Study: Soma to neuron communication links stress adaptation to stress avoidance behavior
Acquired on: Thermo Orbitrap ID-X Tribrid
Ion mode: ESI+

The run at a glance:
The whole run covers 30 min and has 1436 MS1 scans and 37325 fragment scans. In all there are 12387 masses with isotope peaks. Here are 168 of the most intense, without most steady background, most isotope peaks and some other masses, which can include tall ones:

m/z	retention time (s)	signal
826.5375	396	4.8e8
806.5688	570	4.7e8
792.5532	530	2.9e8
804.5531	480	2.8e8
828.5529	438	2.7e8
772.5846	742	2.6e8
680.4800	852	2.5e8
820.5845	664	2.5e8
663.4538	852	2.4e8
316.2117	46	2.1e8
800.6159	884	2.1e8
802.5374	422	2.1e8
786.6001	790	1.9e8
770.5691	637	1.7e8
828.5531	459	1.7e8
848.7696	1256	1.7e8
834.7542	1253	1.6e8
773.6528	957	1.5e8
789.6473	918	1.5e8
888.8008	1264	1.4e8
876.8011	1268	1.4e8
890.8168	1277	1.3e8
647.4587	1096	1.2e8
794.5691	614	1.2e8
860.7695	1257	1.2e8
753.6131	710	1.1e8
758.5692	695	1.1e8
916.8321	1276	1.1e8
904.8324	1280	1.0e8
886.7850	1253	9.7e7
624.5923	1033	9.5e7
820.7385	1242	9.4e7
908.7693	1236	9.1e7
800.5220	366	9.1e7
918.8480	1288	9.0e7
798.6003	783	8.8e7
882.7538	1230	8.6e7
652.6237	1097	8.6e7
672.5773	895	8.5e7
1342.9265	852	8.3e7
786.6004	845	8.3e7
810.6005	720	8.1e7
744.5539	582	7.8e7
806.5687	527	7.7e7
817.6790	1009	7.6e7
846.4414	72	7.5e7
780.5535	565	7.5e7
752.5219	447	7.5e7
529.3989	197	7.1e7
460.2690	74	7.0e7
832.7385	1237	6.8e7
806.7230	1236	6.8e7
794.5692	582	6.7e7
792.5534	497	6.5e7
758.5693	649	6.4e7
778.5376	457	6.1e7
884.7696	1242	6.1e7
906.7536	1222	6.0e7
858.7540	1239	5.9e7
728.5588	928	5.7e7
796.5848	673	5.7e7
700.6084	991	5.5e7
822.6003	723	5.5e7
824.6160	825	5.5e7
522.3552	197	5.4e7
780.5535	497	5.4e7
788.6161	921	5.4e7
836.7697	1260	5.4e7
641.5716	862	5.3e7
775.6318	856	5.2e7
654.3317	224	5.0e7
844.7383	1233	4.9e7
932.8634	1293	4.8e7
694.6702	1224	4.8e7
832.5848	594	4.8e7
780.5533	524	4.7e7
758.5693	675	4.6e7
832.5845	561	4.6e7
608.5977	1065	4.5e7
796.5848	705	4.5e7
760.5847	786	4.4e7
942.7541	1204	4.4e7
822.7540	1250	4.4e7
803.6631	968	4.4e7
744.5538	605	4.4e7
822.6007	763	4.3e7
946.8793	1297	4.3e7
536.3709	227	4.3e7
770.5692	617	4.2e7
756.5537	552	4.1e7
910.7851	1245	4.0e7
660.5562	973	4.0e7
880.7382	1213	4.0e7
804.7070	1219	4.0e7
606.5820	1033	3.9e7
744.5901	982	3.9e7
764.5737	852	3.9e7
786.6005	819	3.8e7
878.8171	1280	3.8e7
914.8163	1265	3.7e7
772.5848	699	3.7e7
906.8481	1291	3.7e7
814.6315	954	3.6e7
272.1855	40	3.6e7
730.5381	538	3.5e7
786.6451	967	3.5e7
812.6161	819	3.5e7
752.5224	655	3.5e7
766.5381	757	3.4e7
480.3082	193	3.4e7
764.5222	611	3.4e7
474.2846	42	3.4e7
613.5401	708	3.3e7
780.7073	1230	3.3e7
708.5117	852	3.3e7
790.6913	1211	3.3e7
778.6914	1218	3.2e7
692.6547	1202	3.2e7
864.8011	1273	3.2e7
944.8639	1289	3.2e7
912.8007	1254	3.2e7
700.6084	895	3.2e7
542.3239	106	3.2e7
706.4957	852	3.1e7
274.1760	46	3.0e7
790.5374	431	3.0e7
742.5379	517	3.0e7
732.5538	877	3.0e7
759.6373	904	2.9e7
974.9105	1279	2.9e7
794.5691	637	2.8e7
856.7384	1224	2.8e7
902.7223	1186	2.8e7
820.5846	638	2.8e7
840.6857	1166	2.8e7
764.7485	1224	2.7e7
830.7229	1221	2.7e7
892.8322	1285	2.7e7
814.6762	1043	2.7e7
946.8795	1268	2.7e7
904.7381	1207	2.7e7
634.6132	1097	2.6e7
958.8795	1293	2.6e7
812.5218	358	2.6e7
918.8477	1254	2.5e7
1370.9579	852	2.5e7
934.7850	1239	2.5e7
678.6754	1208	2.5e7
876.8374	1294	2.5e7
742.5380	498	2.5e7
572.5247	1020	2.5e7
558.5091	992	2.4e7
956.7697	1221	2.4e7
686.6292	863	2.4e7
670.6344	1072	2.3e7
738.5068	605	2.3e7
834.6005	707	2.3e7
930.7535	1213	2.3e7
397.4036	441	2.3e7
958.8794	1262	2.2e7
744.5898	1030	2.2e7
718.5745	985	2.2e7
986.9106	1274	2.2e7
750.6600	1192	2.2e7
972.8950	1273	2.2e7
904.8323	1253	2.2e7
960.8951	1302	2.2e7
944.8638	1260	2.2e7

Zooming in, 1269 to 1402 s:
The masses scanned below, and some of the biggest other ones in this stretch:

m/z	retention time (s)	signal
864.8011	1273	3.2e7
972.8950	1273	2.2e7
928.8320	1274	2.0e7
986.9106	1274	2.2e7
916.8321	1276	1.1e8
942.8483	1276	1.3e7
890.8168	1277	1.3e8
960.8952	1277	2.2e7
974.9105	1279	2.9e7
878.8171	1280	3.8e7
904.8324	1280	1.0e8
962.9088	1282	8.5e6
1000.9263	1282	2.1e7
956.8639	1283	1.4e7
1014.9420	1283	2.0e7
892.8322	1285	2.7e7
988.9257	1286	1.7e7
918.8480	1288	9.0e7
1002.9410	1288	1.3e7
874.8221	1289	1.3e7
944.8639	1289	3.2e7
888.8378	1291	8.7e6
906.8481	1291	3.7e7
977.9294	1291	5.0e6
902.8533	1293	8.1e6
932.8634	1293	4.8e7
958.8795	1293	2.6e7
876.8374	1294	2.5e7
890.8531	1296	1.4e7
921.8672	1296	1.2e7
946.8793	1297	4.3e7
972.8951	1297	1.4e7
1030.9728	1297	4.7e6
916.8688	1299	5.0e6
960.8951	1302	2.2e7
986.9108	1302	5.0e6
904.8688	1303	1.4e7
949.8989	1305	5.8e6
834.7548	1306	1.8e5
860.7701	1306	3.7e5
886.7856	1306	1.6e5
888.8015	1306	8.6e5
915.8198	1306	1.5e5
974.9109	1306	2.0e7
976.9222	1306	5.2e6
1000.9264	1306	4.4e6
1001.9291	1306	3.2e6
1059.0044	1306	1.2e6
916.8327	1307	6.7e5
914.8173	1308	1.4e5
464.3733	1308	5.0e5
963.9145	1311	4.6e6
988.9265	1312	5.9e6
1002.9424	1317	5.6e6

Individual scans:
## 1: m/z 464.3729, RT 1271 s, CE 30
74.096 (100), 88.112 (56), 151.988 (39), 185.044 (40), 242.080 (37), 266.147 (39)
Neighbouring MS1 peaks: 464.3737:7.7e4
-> Best ion formula, uncertain: C28H50NO4+.

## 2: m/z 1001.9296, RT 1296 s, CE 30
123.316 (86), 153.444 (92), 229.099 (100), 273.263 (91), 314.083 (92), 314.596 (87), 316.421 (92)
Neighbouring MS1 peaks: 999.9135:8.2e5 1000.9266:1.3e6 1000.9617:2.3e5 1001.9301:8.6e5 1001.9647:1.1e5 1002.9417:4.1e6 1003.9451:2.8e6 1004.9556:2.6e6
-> Best ion formula, uncertain: C64H122NO6+. The selected precursor is its M+1 isotope peak.

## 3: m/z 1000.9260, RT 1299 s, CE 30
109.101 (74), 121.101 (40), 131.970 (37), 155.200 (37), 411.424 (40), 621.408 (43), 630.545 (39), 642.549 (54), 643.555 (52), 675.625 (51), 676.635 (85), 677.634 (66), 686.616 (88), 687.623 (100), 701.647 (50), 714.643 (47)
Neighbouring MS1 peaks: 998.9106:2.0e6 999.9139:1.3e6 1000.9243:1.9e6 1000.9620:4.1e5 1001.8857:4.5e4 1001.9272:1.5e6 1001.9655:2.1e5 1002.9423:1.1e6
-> Best ion formula, uncertain: C64H122NO6+.

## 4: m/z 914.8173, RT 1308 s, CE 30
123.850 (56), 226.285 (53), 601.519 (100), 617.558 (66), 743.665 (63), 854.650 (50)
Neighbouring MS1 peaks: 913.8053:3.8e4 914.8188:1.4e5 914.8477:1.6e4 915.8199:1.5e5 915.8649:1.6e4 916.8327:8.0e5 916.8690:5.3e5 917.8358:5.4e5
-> Best ion formula, uncertain: C58H108NO6+. Some main peaks are unassigned, so the spectrum may be mixed.

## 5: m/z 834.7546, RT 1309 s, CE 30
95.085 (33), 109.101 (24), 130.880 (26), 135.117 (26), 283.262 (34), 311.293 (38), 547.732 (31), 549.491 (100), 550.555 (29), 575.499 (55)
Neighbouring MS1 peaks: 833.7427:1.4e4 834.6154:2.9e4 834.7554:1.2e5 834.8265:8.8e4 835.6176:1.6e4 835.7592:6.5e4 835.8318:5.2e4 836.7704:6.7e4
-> The ion is C52H100NO6+.

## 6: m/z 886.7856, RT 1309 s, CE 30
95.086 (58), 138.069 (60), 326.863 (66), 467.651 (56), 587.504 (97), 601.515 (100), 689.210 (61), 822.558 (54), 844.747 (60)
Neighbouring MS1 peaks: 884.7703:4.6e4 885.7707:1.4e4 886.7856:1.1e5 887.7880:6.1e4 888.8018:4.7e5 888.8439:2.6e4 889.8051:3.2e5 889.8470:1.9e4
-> The ion is C56H104NO6+.

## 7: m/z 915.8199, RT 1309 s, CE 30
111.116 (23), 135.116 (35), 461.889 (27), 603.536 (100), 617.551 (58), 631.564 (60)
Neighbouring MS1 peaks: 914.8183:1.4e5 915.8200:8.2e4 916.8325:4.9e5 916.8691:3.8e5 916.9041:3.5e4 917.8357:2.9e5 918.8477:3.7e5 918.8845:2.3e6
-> The ion is C58H108NO6+. Likely class: Glycerolipids. The selected precursor is its M+1 isotope peak.

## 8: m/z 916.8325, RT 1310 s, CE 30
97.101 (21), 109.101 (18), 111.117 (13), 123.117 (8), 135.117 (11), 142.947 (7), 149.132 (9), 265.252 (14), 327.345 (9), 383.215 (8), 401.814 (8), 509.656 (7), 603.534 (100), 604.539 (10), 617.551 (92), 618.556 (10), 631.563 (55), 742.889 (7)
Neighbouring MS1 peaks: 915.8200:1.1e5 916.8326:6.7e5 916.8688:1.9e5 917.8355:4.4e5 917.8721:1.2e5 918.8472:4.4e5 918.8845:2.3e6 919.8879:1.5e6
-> [M+NH4]+ of TG 55:3, C58H106O6 (rule-based lipid annotation). Sum composition; the individual chains are not resolved.
Assigned peaks:
  97.101 = C7H13+
  109.101 = C8H13+
  111.117 = C8H15+
  123.117 = C9H15+
  135.117 = C10H15+
  149.132 = C11H17+
  265.252 = C18H33O+
  603.534 = C39H71O4+
  631.563 = C41H75O4+

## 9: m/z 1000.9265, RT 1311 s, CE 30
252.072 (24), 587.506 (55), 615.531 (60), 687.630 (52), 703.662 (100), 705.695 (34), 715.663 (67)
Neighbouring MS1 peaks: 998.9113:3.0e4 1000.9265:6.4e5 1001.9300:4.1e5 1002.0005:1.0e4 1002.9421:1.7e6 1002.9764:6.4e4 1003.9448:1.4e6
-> Level 3: TG 61:3 | C64H118O6 | [M+NH4]+.

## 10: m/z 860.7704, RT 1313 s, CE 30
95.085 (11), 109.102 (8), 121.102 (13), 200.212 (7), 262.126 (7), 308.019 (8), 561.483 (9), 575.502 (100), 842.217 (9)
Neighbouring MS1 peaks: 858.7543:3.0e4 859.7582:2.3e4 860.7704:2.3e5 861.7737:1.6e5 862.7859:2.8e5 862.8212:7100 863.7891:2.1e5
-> [M+NH4]+ of TG 51:3, C54H98O6 (rule-based lipid annotation). Only the total of carbons and double bonds is known.
Assigned peaks:
  95.085 = C7H11+
  109.102 = C8H13+
  121.102 = C9H13+
  575.502 = C37H67O4+

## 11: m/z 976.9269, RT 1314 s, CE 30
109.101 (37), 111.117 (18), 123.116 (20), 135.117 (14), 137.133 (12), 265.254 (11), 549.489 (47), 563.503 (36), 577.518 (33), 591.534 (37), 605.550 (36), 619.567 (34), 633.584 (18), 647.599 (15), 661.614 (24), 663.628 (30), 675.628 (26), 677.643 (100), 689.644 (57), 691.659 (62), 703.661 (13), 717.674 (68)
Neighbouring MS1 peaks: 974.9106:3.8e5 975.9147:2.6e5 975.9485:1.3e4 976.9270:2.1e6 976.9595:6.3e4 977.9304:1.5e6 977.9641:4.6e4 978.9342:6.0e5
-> Lipid: TG 59:1 (C62H118O6, [M+NH4]+). Only the total of carbons and double bonds is known.
Assigned peaks:
  109.101 = C8H13+
  111.117 = C8H15+
  123.116 = C9H15+
  135.117 = C10H15+
  137.133 = C10H17+
  563.503 = C36H67O4+
  577.518 = C37H69O4+
  591.534 = C38H71O4+
  605.550 = C39H73O4+
  663.628 = C43H83O4+
  675.628 = C44H83O4+
  677.643 = C44H85O4+
  689.644 = C45H85O4+
  691.659 = C45H87O4+
  703.661 = C46H87O4+
  717.674 = C47H89O4+

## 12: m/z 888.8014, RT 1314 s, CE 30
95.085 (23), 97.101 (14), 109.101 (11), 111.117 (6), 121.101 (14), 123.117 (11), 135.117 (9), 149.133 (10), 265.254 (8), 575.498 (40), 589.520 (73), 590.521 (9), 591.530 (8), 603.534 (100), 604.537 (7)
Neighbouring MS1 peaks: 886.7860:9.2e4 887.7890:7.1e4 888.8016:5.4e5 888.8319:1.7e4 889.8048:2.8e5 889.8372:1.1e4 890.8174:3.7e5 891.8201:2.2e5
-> [M+NH4]+ of TG 53:3, C56H102O6 (rule-based lipid annotation). Only the total of carbons and double bonds is known.
Assigned peaks:
  95.085 = C7H11+
  97.101 = C7H13+
  109.101 = C8H13+
  111.117 = C8H15+
  121.101 = C9H13+
  123.117 = C9H15+
  135.117 = C10H15+
  149.133 = C11H17+
  589.520 = C38H69O4+
  603.534 = C39H71O4+

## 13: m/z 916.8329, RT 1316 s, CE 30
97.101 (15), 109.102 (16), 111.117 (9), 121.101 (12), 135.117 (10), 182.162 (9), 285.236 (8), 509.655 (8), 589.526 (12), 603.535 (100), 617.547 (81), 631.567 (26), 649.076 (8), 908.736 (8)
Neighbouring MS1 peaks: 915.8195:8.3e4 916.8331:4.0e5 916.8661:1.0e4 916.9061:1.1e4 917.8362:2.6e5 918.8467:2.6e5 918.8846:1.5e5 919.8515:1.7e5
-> Lipid: TG 55:3 (C58H106O6, [M+NH4]+). Only the total of carbons and double bonds is known.
Assigned peaks:
  97.101 = C7H13+
  109.102 = C8H13+
  111.117 = C8H15+
  121.101 = C9H13+
  135.117 = C10H15+
  603.535 = C39H71O4+
  617.547 = C40H73O4+

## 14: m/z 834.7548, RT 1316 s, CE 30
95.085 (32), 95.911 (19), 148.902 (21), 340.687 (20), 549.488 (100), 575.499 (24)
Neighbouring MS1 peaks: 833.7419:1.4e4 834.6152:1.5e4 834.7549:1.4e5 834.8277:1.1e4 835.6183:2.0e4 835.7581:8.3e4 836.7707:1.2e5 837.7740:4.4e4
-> Level 3: TG 49:2 | C52H96O6 | [M+NH4]+. Only the total of carbons and double bonds is known.
Assigned peaks:
  95.085 = C7H11+
  549.488 = C35H65O4+

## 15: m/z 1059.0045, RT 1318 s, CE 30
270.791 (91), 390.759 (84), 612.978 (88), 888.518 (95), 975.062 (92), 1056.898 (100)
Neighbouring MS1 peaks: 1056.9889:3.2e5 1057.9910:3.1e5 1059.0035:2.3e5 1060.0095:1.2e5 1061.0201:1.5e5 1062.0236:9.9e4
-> Best ion formula, uncertain: C68H132NO6+. This scan alone may not settle the call. Some main peaks are unassigned, so the spectrum may be mixed.

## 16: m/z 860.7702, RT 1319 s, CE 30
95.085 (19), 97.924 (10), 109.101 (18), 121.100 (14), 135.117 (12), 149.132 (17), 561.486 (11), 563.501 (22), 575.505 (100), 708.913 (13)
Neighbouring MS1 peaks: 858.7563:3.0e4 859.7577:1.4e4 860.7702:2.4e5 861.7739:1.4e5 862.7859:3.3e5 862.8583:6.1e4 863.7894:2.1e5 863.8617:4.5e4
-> [M+NH4]+ of TG 51:3, C54H98O6 (rule-based lipid annotation).
Assigned peaks:
  95.085 = C7H11+
  109.101 = C8H13+
  121.100 = C9H13+
  135.117 = C10H15+
  149.132 = C11H17+
  561.486 = C36H65O4+
  563.501 = C36H67O4+

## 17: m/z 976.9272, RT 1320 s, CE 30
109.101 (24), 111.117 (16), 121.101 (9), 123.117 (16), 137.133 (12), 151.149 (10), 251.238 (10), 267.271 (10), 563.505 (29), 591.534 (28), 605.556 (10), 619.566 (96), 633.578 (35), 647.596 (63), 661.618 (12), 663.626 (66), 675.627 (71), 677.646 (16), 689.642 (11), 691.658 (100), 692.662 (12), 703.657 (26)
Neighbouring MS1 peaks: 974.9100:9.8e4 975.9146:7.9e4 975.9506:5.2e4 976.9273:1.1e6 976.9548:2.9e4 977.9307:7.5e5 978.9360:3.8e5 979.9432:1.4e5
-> Lipid: TG 59:1 (C62H118O6, [M+NH4]+).
Assigned peaks:
  109.101 = C8H13+
  111.117 = C8H15+
  121.101 = C9H13+
  123.117 = C9H15+
  137.133 = C10H17+
  591.534 = C38H71O4+
  619.566 = C40H75O4+
  647.596 = C42H79O4+
  663.626 = C43H83O4+
  675.627 = C44H83O4+
  689.642 = C45H85O4+
  691.658 = C45H87O4+
  703.657 = C46H87O4+

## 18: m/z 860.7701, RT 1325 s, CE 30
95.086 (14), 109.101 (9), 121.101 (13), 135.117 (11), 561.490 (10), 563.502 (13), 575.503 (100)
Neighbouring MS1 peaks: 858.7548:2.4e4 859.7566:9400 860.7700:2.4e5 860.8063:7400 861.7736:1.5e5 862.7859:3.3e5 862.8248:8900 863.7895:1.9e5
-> Lipid: TG 51:3 (C54H98O6, [M+NH4]+). Sum composition; the individual chains are not resolved.
Assigned peaks:
  95.086 = C7H11+
  109.101 = C8H13+
  121.101 = C9H13+
  135.117 = C10H15+
  563.502 = C36H67O4+
  575.503 = C37H67O4+

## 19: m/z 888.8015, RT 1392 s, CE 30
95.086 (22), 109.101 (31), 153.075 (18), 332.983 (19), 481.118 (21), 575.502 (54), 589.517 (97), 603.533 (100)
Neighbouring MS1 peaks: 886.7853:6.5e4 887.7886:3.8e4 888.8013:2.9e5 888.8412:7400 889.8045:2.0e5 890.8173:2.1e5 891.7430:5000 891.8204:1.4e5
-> triacylglycerol; TG 53:3; C56H102O6; [M+NH4]+.
Assigned peaks:
  95.086 = C7H11+
  109.101 = C8H13+
  153.075 = C5H13O5+
  575.502 = C37H67O4+
  589.517 = C38H69O4+
  603.533 = C39H71O4+

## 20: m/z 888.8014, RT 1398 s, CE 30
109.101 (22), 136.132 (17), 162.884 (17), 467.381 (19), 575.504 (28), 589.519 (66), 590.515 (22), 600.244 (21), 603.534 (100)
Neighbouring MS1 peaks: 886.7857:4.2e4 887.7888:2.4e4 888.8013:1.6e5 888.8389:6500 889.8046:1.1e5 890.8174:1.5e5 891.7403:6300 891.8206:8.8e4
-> Level 3: TG 53:3 | C56H102O6 | [M+NH4]+. Only the total of carbons and double bonds is known.
Assigned peaks:
  109.101 = C8H13+
  589.519 = C38H69O4+
  603.534 = C39H71O4+

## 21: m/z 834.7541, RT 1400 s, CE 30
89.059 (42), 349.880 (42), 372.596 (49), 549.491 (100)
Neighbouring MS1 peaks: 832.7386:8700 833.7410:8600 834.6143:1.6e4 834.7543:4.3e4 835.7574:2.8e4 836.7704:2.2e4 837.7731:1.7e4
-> Best ion formula, uncertain: C52H100NO6+.

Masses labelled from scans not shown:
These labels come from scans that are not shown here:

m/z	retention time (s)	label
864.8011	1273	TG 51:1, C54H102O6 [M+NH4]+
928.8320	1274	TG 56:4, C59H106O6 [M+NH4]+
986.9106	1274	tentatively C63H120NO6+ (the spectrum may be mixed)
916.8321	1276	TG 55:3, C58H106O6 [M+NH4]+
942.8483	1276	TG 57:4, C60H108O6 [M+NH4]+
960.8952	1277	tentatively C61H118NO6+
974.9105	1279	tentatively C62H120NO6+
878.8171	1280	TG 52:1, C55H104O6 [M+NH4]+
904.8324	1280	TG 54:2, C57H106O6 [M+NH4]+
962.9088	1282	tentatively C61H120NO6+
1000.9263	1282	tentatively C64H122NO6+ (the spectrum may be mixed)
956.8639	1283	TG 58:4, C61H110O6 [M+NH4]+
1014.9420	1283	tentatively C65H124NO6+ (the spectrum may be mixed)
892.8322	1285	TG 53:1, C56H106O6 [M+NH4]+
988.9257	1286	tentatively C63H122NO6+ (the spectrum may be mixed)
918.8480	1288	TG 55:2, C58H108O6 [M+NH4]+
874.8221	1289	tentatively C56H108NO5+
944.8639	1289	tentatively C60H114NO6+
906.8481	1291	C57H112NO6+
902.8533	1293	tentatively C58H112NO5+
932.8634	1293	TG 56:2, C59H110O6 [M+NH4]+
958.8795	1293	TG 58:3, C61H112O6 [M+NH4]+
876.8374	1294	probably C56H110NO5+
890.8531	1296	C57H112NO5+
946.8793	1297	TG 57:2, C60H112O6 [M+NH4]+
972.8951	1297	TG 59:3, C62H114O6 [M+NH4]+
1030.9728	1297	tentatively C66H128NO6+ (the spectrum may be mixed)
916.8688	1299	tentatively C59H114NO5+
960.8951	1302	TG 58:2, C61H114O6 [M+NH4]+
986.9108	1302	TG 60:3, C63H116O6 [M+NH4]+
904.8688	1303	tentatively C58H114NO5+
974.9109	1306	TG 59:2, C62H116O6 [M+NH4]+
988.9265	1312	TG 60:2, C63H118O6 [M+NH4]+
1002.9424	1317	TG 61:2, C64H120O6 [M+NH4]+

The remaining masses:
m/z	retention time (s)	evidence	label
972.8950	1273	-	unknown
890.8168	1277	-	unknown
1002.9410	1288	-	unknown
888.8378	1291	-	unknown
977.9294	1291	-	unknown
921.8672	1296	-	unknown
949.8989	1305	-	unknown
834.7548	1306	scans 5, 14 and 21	TG 49:2, C52H96O6 [M+NH4]+
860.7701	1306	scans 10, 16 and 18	TG 51:3, C54H98O6 [M+NH4]+
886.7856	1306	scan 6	probably C56H104NO6+
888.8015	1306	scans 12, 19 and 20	TG 53:3, C56H102O6 [M+NH4]+
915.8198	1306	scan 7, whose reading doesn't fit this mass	unknown
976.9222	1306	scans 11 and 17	TG 59:1, C62H118O6 [M+NH4]+
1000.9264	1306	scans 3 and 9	TG 61:3, C64H118O6 [M+NH4]+
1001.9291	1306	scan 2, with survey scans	probably an isotope peak of 1000.9264
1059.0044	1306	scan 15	tentatively C68H132NO6+ (the spectrum may be mixed)
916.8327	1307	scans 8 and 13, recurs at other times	TG 55:3, C58H106O6 [M+NH4]+ (perhaps background, or a peak's tail)
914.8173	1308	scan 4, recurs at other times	tentatively C58H108NO6+ (the spectrum may be mixed) (perhaps background, or a peak's tail)
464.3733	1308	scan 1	tentatively C28H50NO4+
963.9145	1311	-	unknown